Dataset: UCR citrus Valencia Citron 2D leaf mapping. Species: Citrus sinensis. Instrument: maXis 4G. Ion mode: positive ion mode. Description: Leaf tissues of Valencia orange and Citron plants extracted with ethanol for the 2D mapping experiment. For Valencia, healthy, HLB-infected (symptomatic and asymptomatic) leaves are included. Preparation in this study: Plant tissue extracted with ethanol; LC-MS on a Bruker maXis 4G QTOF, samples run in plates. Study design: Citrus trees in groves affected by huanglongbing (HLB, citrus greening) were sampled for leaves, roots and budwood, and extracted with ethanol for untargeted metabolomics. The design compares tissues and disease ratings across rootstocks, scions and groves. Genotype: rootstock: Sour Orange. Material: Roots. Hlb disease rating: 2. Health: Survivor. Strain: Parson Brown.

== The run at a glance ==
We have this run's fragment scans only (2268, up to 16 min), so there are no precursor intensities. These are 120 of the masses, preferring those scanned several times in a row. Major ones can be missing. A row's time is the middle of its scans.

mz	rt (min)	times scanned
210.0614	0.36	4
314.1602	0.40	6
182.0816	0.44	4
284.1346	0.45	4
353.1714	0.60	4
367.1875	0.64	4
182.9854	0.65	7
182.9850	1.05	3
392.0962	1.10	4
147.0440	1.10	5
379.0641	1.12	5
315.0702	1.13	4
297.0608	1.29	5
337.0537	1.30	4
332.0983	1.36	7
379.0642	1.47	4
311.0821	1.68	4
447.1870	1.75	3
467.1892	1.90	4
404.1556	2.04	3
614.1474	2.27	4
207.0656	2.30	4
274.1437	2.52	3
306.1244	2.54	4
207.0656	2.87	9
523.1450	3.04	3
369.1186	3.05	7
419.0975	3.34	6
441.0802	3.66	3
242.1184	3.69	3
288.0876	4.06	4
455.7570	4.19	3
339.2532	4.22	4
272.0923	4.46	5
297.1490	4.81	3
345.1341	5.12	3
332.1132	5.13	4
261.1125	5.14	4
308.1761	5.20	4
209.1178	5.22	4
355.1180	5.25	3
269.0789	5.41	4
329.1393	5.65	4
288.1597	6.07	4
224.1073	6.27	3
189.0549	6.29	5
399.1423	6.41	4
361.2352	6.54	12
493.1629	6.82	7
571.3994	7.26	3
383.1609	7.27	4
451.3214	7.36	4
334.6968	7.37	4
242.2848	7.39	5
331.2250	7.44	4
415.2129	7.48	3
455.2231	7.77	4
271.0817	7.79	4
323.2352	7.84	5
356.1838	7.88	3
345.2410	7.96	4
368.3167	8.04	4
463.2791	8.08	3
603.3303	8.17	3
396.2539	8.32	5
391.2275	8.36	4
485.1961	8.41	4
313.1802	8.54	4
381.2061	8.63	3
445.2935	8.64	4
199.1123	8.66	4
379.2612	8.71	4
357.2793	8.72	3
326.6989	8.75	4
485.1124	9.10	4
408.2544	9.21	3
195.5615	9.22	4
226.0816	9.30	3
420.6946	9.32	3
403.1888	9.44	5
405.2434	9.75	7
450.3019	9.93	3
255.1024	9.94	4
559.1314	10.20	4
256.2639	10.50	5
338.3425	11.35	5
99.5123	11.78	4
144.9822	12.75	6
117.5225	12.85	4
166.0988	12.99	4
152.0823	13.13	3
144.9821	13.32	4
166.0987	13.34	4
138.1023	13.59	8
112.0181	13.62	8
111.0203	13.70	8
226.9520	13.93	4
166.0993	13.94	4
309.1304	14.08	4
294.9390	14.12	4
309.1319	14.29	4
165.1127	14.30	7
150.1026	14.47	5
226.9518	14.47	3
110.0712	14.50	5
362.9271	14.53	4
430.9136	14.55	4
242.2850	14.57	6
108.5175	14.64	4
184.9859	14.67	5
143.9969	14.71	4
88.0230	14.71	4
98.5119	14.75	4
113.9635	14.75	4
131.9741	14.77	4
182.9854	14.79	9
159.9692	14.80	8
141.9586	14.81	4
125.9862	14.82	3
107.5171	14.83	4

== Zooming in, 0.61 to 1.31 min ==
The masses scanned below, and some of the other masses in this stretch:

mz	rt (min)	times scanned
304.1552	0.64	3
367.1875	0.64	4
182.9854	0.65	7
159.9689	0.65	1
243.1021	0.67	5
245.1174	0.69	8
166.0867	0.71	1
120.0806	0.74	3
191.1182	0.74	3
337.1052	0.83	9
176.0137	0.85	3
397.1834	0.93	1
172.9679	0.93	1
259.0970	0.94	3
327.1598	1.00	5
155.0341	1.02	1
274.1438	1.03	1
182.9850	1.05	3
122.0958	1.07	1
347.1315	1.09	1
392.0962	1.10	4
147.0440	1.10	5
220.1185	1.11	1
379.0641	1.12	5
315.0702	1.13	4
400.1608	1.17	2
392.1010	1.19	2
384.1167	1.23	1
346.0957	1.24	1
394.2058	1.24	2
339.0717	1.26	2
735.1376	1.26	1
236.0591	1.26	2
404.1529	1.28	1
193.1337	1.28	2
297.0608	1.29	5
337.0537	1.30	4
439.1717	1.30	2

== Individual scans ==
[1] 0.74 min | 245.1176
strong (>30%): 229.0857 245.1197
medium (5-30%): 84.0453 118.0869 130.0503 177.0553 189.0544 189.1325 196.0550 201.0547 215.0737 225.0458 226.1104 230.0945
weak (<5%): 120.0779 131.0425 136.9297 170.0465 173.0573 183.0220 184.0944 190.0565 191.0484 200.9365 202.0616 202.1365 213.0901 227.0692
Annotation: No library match. No formula scored well. Mass differences fit CH4O to 213.0901, C4H8 to 189.0544, C5H8 to 177.0553.

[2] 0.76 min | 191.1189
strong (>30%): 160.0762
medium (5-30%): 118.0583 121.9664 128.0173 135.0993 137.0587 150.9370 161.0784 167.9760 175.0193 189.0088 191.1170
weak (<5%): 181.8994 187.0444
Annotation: Likely N-Methylserotonin, CNCCc1c[nH]c2ccc(O)cc12 (C11H14N2O, [M+H]+). Class: Indoles and derivatives. This scan alone may not settle the call.
Ranked candidates for C11H14N2O [M+H]+: 0.70 N-Methylserotonin, CNCCc1c[nH]c2ccc(O)cc12; 0.30 something else
Assigned peaks: 160.0762 C10H10NO+; 191.1170 C11H15N2O+ precursor

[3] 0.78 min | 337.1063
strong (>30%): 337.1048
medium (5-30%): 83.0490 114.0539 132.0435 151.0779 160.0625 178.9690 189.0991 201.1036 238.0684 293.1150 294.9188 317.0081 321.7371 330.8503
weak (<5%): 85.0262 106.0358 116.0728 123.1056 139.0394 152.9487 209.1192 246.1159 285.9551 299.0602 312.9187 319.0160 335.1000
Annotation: Tentative composition C18H18NaO5+. Another ion of the same compound would help confirm this.

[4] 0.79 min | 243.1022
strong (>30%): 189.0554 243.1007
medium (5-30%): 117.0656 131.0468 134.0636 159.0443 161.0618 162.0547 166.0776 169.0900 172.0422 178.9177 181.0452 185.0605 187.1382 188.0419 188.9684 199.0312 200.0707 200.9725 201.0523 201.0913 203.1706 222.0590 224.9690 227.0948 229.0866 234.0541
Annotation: Ion formula C15H15O3+; adduct and structure open.

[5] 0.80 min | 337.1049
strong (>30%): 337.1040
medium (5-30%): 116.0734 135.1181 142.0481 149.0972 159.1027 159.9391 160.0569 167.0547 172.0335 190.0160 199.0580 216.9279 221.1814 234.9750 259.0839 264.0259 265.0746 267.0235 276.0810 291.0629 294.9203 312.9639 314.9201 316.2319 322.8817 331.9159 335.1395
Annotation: Tentative composition C18H18NaO5+. Another ion of the same compound would help confirm this.

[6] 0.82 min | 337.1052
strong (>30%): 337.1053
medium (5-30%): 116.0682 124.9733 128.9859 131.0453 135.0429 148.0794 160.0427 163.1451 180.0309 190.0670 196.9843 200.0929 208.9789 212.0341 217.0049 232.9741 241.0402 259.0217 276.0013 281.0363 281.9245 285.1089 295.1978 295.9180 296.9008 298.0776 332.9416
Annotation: Tentative composition C18H18NaO5+. Another ion of the same compound would help confirm this.

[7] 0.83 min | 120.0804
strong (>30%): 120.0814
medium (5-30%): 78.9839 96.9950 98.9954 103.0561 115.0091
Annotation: Tentative composition C8H10N+.

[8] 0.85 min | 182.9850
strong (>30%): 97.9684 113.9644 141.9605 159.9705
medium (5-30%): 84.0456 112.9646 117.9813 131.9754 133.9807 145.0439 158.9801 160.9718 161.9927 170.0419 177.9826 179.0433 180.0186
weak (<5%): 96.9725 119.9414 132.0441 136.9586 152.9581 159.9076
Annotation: Likely inorganic or metal-containing ion.

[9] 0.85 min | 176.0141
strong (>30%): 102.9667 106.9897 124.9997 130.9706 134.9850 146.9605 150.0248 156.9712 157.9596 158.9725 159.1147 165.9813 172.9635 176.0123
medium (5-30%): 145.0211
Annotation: Likely inorganic or metal-containing ion.

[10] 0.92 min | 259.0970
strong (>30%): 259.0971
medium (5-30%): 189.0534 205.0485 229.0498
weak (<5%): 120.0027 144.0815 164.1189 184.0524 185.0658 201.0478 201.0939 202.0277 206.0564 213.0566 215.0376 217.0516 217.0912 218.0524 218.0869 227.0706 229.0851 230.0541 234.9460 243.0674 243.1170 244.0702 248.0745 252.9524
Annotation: Likely formula C15H14O4 ([M+H]+, ion C15H15O4+).

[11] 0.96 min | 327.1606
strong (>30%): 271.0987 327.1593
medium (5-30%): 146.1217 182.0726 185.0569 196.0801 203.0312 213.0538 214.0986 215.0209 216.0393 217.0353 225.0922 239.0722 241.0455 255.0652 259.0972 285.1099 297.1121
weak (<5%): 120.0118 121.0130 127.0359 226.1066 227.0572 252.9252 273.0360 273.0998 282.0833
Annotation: Ion formula C20H23O4+; adduct and structure open. This scan alone may not settle the call.

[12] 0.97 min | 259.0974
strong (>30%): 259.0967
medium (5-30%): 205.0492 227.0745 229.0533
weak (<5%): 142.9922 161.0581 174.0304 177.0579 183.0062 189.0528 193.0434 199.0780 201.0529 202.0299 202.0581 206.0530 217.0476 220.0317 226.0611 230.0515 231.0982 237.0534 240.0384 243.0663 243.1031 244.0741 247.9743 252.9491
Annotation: Ion formula C15H15O4+; adduct and structure open. This scan alone may not settle the call.

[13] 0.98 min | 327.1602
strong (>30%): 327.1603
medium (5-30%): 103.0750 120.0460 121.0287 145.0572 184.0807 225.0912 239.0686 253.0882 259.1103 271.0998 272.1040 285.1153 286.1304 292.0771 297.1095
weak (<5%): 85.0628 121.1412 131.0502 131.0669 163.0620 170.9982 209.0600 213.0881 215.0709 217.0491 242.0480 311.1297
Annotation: Tentative composition C20H23O4+.

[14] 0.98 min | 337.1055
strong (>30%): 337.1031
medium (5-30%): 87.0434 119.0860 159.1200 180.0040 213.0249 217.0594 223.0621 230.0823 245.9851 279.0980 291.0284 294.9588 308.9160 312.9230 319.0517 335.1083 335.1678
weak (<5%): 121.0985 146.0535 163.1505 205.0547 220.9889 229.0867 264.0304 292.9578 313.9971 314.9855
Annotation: Tentative composition C18H18NaO5+. Another ion of the same compound would help confirm this.

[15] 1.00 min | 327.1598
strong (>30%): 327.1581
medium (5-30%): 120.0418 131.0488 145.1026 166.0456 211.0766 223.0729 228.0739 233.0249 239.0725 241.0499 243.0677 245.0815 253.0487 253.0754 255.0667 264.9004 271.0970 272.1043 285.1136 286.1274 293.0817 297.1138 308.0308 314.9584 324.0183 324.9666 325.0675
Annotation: Tentative composition C20H23O4+.

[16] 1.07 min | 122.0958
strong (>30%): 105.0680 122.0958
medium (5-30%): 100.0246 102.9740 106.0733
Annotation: Tentative composition C8H12N+.

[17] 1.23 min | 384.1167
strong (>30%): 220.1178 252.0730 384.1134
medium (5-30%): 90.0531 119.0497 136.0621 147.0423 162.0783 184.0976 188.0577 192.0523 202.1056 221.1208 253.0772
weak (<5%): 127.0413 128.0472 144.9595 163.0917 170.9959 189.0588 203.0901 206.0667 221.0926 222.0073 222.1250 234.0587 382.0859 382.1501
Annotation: Ion formula C14H18N5O8+; adduct and structure open.
Assigned peaks: 119.0497 C8H7O+; 136.0621 C5H6N5+; 162.0783 C7H8N5+; 184.0976 C9H14NO3+; 188.0577 C10H8N2O2+•; 192.0523 C7H6N5O2+; 252.0730 C9H10N5O4+; 384.1134 C14H18N5O8+ precursor

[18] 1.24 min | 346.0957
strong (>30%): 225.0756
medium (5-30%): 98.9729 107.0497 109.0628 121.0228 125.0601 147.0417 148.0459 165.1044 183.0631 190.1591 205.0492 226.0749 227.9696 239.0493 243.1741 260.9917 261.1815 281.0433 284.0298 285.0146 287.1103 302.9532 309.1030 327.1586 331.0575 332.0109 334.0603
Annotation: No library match. No formula scored well. Low-mass fragments fit 125.0601 C7H9O2+, 107.0497 C7H7O+.

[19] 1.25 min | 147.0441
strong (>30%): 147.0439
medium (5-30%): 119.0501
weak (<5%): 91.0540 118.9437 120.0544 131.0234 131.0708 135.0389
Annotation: Ion formula C9H7O2+; adduct and structure open. This scan alone may not settle the call.
Assigned peaks: 91.0540 C7H7+; 119.0501 C8H7O+; 147.0439 C9H7O2+ precursor

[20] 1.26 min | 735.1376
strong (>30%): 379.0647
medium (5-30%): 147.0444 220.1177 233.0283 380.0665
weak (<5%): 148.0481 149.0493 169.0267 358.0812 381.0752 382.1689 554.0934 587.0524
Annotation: Ion formula C30H32NaO20+; adduct and structure open.
Assigned peaks: 147.0444 C9H7O2+; 169.0267 C9H6NaO2+; 233.0283 C8H9O8+

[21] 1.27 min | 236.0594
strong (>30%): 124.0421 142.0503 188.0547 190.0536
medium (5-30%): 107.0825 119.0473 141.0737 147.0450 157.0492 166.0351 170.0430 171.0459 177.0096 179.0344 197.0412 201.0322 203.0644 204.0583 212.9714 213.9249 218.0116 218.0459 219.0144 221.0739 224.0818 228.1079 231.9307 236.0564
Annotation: Likely formula C8H13NO5S ([M+H]+, ion C8H14NO5S+). Class: Carboxylic acids and derivatives.
Assigned peaks: 124.0421 C3H10NO2S+; 142.0503 C6H8NO3+; 157.0492 C7H9O4+; 188.0547 C7H10NO5+; 190.0536 C7H12NO3S+; 236.0564 C8H14NO5S+ precursor

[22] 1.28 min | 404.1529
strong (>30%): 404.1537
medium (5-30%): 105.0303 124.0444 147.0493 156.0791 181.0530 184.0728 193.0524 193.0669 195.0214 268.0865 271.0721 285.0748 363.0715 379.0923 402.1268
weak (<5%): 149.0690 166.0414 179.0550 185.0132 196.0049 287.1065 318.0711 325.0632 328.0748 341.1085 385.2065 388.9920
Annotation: Ion formula C15H27NNaO10+; adduct and structure open. Another ion of the same compound would help confirm this.

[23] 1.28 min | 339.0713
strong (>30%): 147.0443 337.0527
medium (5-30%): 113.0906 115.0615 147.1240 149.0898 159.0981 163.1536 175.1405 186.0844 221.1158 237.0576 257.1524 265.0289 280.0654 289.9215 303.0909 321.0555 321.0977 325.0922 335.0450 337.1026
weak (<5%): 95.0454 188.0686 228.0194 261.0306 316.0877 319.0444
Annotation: Tentative composition C15H15O9+. This scan alone may not settle the call.

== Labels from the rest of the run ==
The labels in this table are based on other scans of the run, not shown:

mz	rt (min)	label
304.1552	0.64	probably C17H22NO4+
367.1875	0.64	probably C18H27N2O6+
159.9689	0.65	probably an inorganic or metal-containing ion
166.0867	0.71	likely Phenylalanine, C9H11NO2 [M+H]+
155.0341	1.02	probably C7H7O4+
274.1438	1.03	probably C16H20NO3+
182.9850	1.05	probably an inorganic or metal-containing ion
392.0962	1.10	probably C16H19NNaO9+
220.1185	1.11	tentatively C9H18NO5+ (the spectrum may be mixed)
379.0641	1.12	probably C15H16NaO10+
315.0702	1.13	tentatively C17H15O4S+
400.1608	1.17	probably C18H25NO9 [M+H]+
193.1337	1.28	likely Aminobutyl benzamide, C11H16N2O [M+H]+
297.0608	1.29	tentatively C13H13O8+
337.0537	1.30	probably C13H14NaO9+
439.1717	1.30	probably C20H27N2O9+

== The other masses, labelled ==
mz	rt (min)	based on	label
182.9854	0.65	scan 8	probably an inorganic or metal-containing ion
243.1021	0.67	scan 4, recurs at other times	probably C15H15O3+ (perhaps background, or a peak's tail)
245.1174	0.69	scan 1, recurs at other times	unassigned (perhaps background, or a peak's tail)
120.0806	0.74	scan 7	tentatively C8H10N+
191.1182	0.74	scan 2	likely N-Methylserotonin, C11H14N2O [M+H]+
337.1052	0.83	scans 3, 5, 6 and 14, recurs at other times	tentatively C18H18NaO5+ (perhaps background, or a peak's tail)
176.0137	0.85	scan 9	probably an inorganic or metal-containing ion
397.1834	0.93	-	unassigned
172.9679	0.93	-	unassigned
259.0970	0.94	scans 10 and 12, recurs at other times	probably C15H14O4 [M+H]+ (perhaps background, or a peak's tail)
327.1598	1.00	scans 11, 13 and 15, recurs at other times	probably C20H23O4+ (perhaps background, or a peak's tail)
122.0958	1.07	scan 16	tentatively C8H12N+
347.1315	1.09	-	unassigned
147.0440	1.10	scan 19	probably C9H7O2+
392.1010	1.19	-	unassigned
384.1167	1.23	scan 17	C14H18N5O8+
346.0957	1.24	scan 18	unassigned
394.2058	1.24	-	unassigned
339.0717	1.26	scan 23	tentatively C15H15O9+
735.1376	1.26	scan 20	C30H32NaO20+
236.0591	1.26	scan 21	probably C8H13NO5S [M+H]+
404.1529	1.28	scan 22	probably C15H27NNaO10+